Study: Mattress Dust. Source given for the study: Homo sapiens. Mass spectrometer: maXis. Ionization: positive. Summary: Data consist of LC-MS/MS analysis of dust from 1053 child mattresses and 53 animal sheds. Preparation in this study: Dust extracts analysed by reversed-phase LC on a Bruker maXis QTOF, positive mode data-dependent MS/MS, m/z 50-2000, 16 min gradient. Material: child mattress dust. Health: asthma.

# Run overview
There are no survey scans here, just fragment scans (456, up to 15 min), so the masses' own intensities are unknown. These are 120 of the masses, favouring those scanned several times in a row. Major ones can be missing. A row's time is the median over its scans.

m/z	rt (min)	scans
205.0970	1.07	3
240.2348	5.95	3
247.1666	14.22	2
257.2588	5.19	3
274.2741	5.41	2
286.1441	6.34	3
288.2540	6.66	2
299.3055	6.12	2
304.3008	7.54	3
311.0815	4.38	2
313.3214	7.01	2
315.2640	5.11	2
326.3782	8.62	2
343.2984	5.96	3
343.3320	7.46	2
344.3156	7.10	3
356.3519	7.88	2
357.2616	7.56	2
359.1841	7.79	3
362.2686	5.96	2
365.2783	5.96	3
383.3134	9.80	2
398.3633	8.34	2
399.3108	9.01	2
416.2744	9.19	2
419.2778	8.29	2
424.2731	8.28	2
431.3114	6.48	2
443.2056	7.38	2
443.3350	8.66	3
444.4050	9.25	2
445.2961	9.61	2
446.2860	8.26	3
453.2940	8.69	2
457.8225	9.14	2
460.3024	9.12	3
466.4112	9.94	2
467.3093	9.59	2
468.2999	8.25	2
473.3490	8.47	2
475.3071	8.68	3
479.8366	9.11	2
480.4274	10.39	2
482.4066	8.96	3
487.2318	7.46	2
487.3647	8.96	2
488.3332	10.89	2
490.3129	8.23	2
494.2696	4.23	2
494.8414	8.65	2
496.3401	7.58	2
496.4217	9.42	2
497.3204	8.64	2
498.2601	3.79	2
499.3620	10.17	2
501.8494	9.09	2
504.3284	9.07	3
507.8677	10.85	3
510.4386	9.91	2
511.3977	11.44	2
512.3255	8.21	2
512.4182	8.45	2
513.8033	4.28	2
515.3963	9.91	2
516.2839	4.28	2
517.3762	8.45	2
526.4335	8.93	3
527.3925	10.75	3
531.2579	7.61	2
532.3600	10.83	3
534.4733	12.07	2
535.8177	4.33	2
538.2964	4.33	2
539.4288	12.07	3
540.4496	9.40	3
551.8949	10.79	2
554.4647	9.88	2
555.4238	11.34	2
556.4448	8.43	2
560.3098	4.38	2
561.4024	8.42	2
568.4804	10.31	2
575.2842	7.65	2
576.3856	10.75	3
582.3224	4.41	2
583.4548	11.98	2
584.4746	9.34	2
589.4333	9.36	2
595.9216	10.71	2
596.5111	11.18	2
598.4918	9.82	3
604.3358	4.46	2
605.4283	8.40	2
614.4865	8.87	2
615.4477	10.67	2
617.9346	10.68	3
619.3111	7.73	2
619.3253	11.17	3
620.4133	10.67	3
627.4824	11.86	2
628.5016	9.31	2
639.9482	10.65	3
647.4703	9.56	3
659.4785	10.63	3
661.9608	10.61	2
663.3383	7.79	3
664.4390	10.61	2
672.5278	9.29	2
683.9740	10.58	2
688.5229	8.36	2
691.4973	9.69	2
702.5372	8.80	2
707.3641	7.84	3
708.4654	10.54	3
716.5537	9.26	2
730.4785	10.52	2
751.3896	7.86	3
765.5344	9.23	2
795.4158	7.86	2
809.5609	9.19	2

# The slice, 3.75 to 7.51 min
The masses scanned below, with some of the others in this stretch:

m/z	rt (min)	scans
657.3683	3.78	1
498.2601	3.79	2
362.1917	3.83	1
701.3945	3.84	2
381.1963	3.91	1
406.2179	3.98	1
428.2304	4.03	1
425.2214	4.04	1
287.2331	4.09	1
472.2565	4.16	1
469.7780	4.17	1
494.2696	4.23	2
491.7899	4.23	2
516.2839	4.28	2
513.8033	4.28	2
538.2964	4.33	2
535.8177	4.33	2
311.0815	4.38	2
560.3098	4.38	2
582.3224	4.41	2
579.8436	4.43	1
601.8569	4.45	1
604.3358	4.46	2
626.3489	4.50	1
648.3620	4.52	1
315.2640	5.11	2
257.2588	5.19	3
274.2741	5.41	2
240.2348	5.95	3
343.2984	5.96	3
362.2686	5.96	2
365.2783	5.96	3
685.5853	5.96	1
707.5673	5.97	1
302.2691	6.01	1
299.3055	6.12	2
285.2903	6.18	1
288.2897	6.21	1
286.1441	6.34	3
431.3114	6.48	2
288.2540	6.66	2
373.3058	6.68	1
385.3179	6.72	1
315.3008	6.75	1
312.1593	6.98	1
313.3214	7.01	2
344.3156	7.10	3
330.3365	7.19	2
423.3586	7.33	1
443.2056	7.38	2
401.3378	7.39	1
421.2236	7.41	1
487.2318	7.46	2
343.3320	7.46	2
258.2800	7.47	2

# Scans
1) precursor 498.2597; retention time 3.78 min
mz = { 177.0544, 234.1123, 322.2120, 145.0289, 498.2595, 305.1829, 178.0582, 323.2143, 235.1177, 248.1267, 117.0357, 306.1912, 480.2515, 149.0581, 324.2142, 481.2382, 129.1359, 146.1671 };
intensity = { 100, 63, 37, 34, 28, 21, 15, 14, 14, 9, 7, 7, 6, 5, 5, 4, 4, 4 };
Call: Level 2: Di-feruloyl-spermidine | C27H35N3O6 | [M+H]+ | COc1cc(C=CC(=O)NCCCCNCCCNC(=O)C=Cc2ccc(O)c(OC)c2)ccc1O. Compound class: Phenols.
Fragment ions: 145.0289: C9H5O2+; 177.0544: C10H9O3+ feruloyl acylium; 234.1123: C13H16NO3+; 322.2120: C17H28N3O3+ loss of C10H8O3; 498.2595: C27H36N3O6+ (precursor)

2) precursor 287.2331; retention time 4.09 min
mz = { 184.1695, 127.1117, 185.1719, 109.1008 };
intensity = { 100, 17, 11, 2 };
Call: [M+H]+ of C15H30N2O3, probably carboxymethyl-dimethyl-[3-(octanoylamino)propyl]azanium, CCCCCCCC(=O)NCCC[N+](C)(C)CC(=O)[O-].
Fragment ions: 127.1117: C8H15O+ loss of C7H16N2O2; 184.1695: C11H22NO+ loss of C4H9NO2
Structure candidates for C15H30N2O3 [M+H]+, most likely first: carboxymethyl-dimethyl-[3-(octanoylamino)propyl]azanium, CCCCCCCC(=O)NCCC[N+](C)(C)CC(=O)[O-]: 82%; something else: 18%

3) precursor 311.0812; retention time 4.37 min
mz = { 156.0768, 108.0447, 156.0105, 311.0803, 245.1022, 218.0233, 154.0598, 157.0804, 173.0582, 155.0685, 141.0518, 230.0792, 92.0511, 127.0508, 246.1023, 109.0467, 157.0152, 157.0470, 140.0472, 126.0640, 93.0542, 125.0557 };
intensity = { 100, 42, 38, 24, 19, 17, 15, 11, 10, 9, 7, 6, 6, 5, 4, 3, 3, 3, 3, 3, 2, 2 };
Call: [M+H]+ of C12H14N4O4S, probably Sulfadimethoxine, COc1cc(NS(=O)(=O)c2ccc(N)cc2)nc(OC)n1. Likely class: Benzene and substituted derivatives.
Fragment ions: 108.0447: C6H6NO+; 127.0508: C5H7N2O2+ loss of C7H8N2O2S; 154.0598: C6H8N3O2+ loss of C6H7NO2S; 156.0105: C6H6NO2S+ loss of C6H9N3O2; 156.0768: C6H10N3O2+ loss of C6H5NO2S; 218.0233: C6H8N3O4S+ loss of C6H7N; 245.1022: C12H13N4O2+ loss of H2O2S; 311.0803: C12H15N4O4S+ (precursor)
Structure candidates for C12H14N4O4S [M+H]+, most likely first: Sulfadimethoxine, COc1cc(NS(=O)(=O)c2ccc(N)cc2)nc(OC)n1: 79%; sulphamoprine, COc1cc(OC)nc(NS(=O)(=O)c2ccc(N)cc2)n1: 9%; Sulfadoxine, COc1ncnc(NS(=O)(=O)c2ccc(N)cc2)c1OC: 5%; something else: 7%

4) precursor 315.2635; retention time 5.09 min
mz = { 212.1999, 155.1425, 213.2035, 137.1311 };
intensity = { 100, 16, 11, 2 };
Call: Tentatively 2-[3-(decanoylamino)propyl-dimethylazaniumyl]acetate, CCCCCCCCCC(=O)NCCC[N+](C)(C)CC(=O)[O-] (C17H34N2O3, [M+H]+).
Fragment ions: 155.1425: C10H19O+ loss of C7H16N2O2; 212.1999: C13H26NO+ loss of C4H9NO2
Structure candidates for C17H34N2O3 [M+H]+, most likely first: 2-[3-(decanoylamino)propyl-dimethylazaniumyl]acetate, CCCCCCCCCC(=O)NCCC[N+](C)(C)CC(=O)[O-]: 54%; something else: 46%

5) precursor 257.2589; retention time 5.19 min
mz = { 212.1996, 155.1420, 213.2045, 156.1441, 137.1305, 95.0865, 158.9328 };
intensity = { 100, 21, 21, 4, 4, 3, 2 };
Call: [M+H]+ of C15H32N2O, probably N-[3-(dimethylamino)propyl]decanamide, CCCCCCCCCC(=O)NCCCN(C)C. Likely class: Fatty Acyls.
Fragment ions: 155.1420: C10H19O+ loss of C5H14N2; 212.1996: C13H26NO+ loss of C2H7N
Structure candidates for C15H32N2O [M+H]+, most likely first: N-[3-(dimethylamino)propyl]decanamide, CCCCCCCCCC(=O)NCCCN(C)C: 79%; something else: 21%

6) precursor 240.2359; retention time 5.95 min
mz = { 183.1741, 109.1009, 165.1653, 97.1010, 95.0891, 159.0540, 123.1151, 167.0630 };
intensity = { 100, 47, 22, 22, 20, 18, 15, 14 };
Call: Low-mass fragments fit 165.1653 C12H21+. No confident formula. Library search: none.

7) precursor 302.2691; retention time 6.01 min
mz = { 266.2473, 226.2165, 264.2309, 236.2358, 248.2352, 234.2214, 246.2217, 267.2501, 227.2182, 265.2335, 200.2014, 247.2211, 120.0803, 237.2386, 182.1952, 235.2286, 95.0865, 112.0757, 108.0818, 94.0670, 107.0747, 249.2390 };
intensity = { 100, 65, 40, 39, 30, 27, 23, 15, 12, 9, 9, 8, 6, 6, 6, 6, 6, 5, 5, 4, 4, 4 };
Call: C17H36NO3+; most likely C17H35NO3 as [M+H]+. No structure assigned.
Fragment ions: 95.0865: C7H11+; 108.0818: C7H10N+; 112.0757: C6H10NO+; 120.0803: C8H10N+; 200.2014: C12H26NO+ loss of C5H10O2; 226.2165: C14H28NO+ loss of C3H8O2; 234.2214: C16H28N+; 236.2358: C16H30N+; 248.2352: C17H30N+ loss of 3 H2O; 266.2473: C17H32NO+ loss of 2 H2O
Structure candidates for C17H35NO3 [M+H]+, most likely first: 2-(hydroxymethyl)-6-undecylpiperidine-3,4-diol, CCCCCCCCCCCC1CC(O)C(O)C(CO)N1: 7%; 2-dodecyl-5-(hydroxymethyl)pyrrolidine-3,4-diol, CCCCCCCCCCCCC1NC(CO)C(O)C1O: 6%; something else: 87%

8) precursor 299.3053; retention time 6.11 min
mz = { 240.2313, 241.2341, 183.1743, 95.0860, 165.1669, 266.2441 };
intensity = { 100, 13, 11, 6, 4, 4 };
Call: C18H39N2O+; most likely C18H39N2O as [M]+. No structure assigned.
Fragment ions: 95.0860: C7H11+; 183.1743: C12H23O+ loss of C6H16N2; 240.2313: C15H30NO+ loss of C3H9N
Structure candidates for C18H39N2O [M]+, most likely first: 3-(dodecanoylamino)propyl-trimethylazanium, CCCCCCCCCCCC(=O)NCCC[N+](C)(C)C: 46%; something else: 54%

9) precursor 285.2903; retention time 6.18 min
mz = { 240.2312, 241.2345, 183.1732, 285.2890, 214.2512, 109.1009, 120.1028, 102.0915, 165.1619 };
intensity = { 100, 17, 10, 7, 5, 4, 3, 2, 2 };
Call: [M+H]+ of C17H36N2O; probably N-[3-(Dimethylamino)propyl]dodecanamide, CCCCCCCCCCCC(=O)NCCCN(C)C or a near isomer. Likely class: Fatty Acyls.
Fragment ions: 183.1732: C12H23O+ loss of C5H14N2; 214.2512: C14H32N+ loss of C3H5NO; 240.2312: C15H30NO+ loss of C2H7N; 285.2890: C17H37N2O+ (precursor)

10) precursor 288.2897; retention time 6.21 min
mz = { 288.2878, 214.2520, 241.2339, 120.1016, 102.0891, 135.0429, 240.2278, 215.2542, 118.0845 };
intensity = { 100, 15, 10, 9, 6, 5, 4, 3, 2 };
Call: [M]+ of C17H38NO2; a weak lead is 2,3-dihydroxypropyl-dodecyl-dimethylazanium, CCCCCCCCCCCC[N+](C)(C)CC(O)CO or something close to it.
Fragment ions: 118.0845: C5H12NO2+ loss of C12H26; 120.1016: C5H14NO2+ loss of C12H24; 214.2520: C14H32N+ loss of C3H6O2; 288.2878: C17H38NO2+ (precursor)

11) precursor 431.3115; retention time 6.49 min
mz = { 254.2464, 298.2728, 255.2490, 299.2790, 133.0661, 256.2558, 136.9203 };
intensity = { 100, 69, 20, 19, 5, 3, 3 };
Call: [M+H]+ of C22H42N2O6; a weak lead is CCCCCCCCCCCCCC(=O)N(CCO)CCN(CC(=O)O)CC(=O)O or something close to it. Likely class: Carboxylic acids and derivatives. This scan alone may not settle the call.
Fragment ions: 133.0661: C9H9O+; 254.2464: C16H32NO+ loss of C6H11NO5; 298.2728: C18H36NO2+ loss of C4H7NO4

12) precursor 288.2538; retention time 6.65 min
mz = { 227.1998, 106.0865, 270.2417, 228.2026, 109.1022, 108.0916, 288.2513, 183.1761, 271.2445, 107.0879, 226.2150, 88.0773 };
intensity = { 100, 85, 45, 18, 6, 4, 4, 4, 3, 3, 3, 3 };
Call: Level 3: C16H33NO3 | [M+H]+ | Lauryl diethanolamide or isomer | CCCCCCCCCCCC(=O)N(CCO)CCO The spectrum does not place double bonds or branches. Compound class: Fatty Acyls.
Fragment ions: 183.1761: C12H23O+ loss of C4H11NO2; 226.2150: C14H28NO+ loss of C2H6O2; 227.1998: C14H27O2+ loss of C2H7NO; 270.2417: C16H32NO2+ loss of H2O; 288.2513: C16H34NO3+ (precursor)

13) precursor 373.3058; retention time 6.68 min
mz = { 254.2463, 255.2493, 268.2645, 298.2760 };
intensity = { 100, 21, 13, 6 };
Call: [M+H]+ of C20H40N2O4; probably CCCCCCCCCCCCCC(=O)NCCN(CCO)CC(=O)O or a near isomer. Likely class: Carboxylic acids and derivatives.
Fragment ions: 254.2463: C16H32NO+ loss of C4H9NO3; 268.2645: C17H34NO+ loss of C3H7NO3; 298.2760: C18H36NO2+ loss of C2H5NO2

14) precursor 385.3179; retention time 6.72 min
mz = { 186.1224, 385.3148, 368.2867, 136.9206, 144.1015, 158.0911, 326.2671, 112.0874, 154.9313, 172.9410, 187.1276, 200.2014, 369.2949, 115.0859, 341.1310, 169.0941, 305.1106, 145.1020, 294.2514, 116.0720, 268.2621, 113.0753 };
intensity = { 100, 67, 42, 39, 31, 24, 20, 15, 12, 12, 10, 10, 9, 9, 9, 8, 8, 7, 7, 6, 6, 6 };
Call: [M+H]+ of C20H40N4O3; probably Ethyl lauroyl arginate, CCCCCCCCCCCC(=O)NC(CCCN=C(N)N)C(=O)OCC or a near isomer. Likely class: Carboxylic acids and derivatives.
Fragment ions: 112.0874: C5H10N3+; 115.0859: C5H11N2O+; 116.0720: C5H10NO2+; 144.1015: C7H14NO2+; 158.0911: C6H12N3O2+; 186.1224: C8H16N3O2+ loss of C12H25NO; 200.2014: C12H26NO+ loss of C8H15N3O2; 268.2621: C17H34NO+ loss of C3H7N3O2; 294.2514: C17H32N3O+ loss of C3H9NO2; 326.2671: C19H36NO3+ loss of CH5N3; 368.2867: C20H38N3O3+ loss of NH3; 385.3148: C20H41N4O3+ (precursor)

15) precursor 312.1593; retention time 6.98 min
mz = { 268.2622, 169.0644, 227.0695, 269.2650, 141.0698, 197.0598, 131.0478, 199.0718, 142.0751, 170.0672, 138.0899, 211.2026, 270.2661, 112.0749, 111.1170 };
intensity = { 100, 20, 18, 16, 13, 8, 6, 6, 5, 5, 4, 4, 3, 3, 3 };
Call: Composition C19H22NO3+; not identified further. Much of the strong signal is not assigned to this ion.

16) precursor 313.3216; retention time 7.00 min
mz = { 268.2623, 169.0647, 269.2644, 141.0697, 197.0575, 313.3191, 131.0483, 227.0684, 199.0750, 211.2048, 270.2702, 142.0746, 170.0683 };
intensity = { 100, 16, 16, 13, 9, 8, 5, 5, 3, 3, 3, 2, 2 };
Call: [M+H]+ of C19H40N2O; probably N-[3-(dimethylamino)propyl]tetradecanamide, CCCCCCCCCCCCCC(=O)NCCCN(C)C or a near isomer. Likely class: Fatty Acyls.
Fragment ions: 268.2623: C17H34NO+ loss of C2H7N; 313.3191: C19H41N2O+ (precursor)

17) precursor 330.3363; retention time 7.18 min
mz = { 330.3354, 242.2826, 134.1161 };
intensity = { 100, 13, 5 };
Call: Composition C20H44NO2+; not identified further. Likely class: Organonitrogen compounds.
Fragment ions: 134.1161: C6H16NO2+ loss of C14H28; 242.2826: C16H36N+ loss of C4H8O2; 330.3354: C20H44NO2+ (precursor)

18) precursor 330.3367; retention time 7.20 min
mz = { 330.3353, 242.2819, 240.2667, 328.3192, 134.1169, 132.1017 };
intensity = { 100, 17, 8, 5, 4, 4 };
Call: C20H44NO2+; most likely C20H43NO2 as [M+H]+. No structure assigned.
Fragment ions: 132.1017: C6H14NO2+ loss of C14H30; 134.1169: C6H16NO2+ loss of C14H28; 240.2667: C16H34N+ loss of C4H10O2; 242.2819: C16H36N+ loss of C4H8O2; 330.3353: C20H44NO2+ (precursor)
Structure candidates, most likely first: 2-(2-hydroxyethoxy)ethyl-dimethyl-tetradecylazanium, CCCCCCCCCCCCCC[N+](C)(C)CCOCCO as [M]+: 6%; 2-[ethyl(tetradecyl)amino]-2-methylpropane-1,3-diol, CCCCCCCCCCCCCCN(CC)C(C)(CO)CO as [M+H]+: 4%; something else: 90%

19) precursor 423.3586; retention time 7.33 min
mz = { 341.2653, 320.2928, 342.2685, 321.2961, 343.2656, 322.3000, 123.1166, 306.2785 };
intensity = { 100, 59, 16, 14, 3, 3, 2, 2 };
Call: Composition C25H47N2O3+; not identified further. Much of the strong signal is not assigned to this ion.

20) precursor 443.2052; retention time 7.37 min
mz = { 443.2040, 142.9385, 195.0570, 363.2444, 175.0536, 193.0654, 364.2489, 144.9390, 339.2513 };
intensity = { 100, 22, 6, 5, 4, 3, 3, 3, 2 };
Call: Tentative formulas, best first: C20H36KO8+ 0.08. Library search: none.

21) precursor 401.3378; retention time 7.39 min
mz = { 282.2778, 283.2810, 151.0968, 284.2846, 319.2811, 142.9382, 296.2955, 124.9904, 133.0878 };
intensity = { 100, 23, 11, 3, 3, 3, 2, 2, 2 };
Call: [M+H]+ of C22H44N2O4; a weak lead is CCCCCCCCCCCCCCCC(=O)NCCN(CCO)CC(=O)O or something close to it. Likely class: Carboxylic acids and derivatives.
Fragment ions: 151.0968: C6H15O4+; 282.2778: C18H36NO+ loss of C4H9NO3

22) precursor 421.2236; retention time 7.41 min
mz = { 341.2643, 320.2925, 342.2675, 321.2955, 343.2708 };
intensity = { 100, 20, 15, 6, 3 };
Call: C18H38NaO7S+; most likely C18H38O7S as [M+Na]+. No structure assigned. Likely class: Organic sulfuric acids and derivatives.
Fragment ions: 341.2643: C18H38NaO4+ loss of SO3
Structure candidates for C18H38O7S [M+Na]+, most likely first: 2-[2-(2-dodecoxyethoxy)ethoxy]ethyl hydrogen sulfate, CCCCCCCCCCCCOCCOCCOCCOS(=O)(=O)O: 46%; something else: 54%

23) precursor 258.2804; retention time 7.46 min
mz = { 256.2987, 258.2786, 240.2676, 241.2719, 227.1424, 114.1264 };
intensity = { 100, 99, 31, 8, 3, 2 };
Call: C16H36NO+; most likely C16H35NO as [M+H]+. No structure assigned.

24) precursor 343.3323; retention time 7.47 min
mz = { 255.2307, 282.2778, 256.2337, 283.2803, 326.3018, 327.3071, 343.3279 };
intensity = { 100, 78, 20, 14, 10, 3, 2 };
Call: C20H43N2O2+; most likely C20H42N2O2 as [M+H]+. No structure assigned.
Fragment ions: 255.2307: C16H31O2+ loss of C4H12N2; 282.2778: C18H36NO+ loss of C2H7NO; 326.3018: C20H40NO2+ loss of NH3; 343.3279: C20H43N2O2+ (precursor)

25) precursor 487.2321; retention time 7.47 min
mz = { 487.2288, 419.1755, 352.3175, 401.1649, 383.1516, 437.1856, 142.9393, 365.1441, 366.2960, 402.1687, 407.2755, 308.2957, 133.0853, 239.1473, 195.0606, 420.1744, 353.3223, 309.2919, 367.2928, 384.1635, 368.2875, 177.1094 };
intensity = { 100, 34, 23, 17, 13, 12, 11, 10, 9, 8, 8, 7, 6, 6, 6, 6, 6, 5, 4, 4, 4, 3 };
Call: Mass differences fit SO3 to 407.2755. No confident formula. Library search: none.

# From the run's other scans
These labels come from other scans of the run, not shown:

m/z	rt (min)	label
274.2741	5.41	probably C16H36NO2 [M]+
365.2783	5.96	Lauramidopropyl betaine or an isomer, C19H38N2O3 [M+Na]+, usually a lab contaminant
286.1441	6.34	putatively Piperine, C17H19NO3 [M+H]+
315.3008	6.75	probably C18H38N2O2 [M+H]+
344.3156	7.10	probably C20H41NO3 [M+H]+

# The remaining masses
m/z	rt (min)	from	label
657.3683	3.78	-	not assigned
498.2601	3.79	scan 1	putatively Di-feruloyl-spermidine, C27H35N3O6 [M+H]+
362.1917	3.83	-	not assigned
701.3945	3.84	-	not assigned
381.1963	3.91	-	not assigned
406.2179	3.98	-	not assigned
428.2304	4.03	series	probably a PEG-type polymer or detergent, one of a series 44.026 Da apart in neutral mass
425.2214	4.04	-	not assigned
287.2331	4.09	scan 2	likely carboxymethyl-dimethyl-[3-(octanoylamino)propyl]azanium, C15H30N2O3 [M+H]+, usually a lab contaminant
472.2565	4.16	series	probably a PEG-type polymer or detergent, one of a series 44.026 Da apart in neutral mass
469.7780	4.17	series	probably a PEG-type polymer or detergent, one of a series 44.026 Da apart in neutral mass
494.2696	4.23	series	probably a PEG-type polymer or detergent, one of a series 44.026 Da apart in neutral mass
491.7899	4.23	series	probably a PEG-type polymer or detergent, one of a series 44.026 Da apart in neutral mass
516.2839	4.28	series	probably a PEG-type polymer or detergent, one of a series 44.026 Da apart in neutral mass
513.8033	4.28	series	probably a PEG-type polymer or detergent, one of a series 44.026 Da apart in neutral mass
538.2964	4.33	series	probably a PEG-type polymer or detergent, one of a series 44.026 Da apart in neutral mass
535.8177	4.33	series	probably a PEG-type polymer or detergent, one of a series 44.026 Da apart in neutral mass
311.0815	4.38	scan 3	likely Sulfadimethoxine, C12H14N4O4S [M+H]+, often an added standard
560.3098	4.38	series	probably a PEG-type polymer or detergent, one of a series 44.026 Da apart in neutral mass
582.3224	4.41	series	probably a PEG-type polymer or detergent, one of a series 44.026 Da apart in neutral mass
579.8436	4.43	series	probably a PEG-type polymer or detergent, one of a series 44.026 Da apart in neutral mass
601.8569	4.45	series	probably a PEG-type polymer or detergent, one of a series 44.026 Da apart in neutral mass
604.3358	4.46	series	probably a PEG-type polymer or detergent, one of a series 44.026 Da apart in neutral mass
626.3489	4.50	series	probably a PEG-type polymer or detergent, one of a series 44.026 Da apart in neutral mass
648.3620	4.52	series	probably a PEG-type polymer or detergent, one of a series 44.026 Da apart in neutral mass
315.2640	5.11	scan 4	tentatively 2-[3-(decanoylamino)propyl-dimethylazaniumyl]acetate, C17H34N2O3 [M+H]+, usually a lab contaminant
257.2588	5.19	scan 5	likely N-[3-(dimethylamino)propyl]decanamide, C15H32N2O [M+H]+, usually a lab contaminant
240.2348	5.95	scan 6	not assigned
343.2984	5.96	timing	probably [M+H]+ of the molecule that gives 365.2783 (Lauramidopropyl betaine or an isomer), usually a lab contaminant
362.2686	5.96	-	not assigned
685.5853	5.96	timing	probably [2M+H]+ of the molecule that gives 365.2783 (Lauramidopropyl betaine or an isomer), usually a lab contaminant
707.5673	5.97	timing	probably [2M+Na]+ of the molecule that gives 365.2783 (Lauramidopropyl betaine or an isomer), usually a lab contaminant
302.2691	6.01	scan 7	probably C17H35NO3 [M+H]+
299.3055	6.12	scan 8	probably C18H39N2O [M]+
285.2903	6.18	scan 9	likely N-[3-(Dimethylamino)propyl]dodecanamide or an isomer, C17H36N2O [M+H]+, usually a lab contaminant
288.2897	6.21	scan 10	tentatively 2,3-dihydroxypropyl-dodecyl-dimethylazanium or an isomer, C17H38NO2 [M]+, usually a lab contaminant
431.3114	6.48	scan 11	tentatively CCCCCCCCCCCCCC(=O)N(CCO)CCN(CC(=O)O)CC(=O)O or an isomer, C22H42N2O6 [M+H]+, usually a lab contaminant
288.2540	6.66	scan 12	tentatively Lauryl diethanolamide or an isomer, C16H33NO3 [M+H]+, usually a lab contaminant
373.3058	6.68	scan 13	likely CCCCCCCCCCCCCC(=O)NCCN(CCO)CC(=O)O or an isomer, C20H40N2O4 [M+H]+, usually a lab contaminant
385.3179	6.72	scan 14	likely Ethyl lauroyl arginate or an isomer, C20H40N4O3 [M+H]+
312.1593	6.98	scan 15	probably C19H22NO3+ (the spectrum may be mixed)
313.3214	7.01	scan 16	likely N-[3-(dimethylamino)propyl]tetradecanamide or an isomer, C19H40N2O [M+H]+, usually a lab contaminant
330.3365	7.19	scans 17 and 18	probably C20H43NO2 [M+H]+
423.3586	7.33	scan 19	probably C25H47N2O3+ (the spectrum may be mixed)
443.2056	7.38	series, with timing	probably [M+2Na-H]+ of the molecule that gives 421.2236 (C18H38O7S)
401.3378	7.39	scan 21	tentatively CCCCCCCCCCCCCCCC(=O)NCCN(CCO)CC(=O)O or an isomer, C22H44N2O4 [M+H]+, usually a lab contaminant
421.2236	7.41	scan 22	probably C18H38O7S [M+Na]+
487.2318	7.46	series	probably a PEG-type polymer or detergent, one of a series 44.026 Da apart in neutral mass
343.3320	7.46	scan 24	probably C20H42N2O2 [M+H]+
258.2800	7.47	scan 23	probably C16H35NO [M+H]+

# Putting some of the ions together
- At 5.96 min, 4 masses probably come from one molecule, Lauramidopropyl betaine or an isomer (C19H38N2O3), usually a lab contaminant: 365.2783 [M+Na]+, 343.2984 [M+H]+, 685.5853 [2M+H]+ and 707.5673 [2M+Na]+.
- At 7.41 min, 2 masses probably come from one molecule, C18H38O7S: 421.2236 [M+Na]+ and 443.2056 [M+2Na-H]+.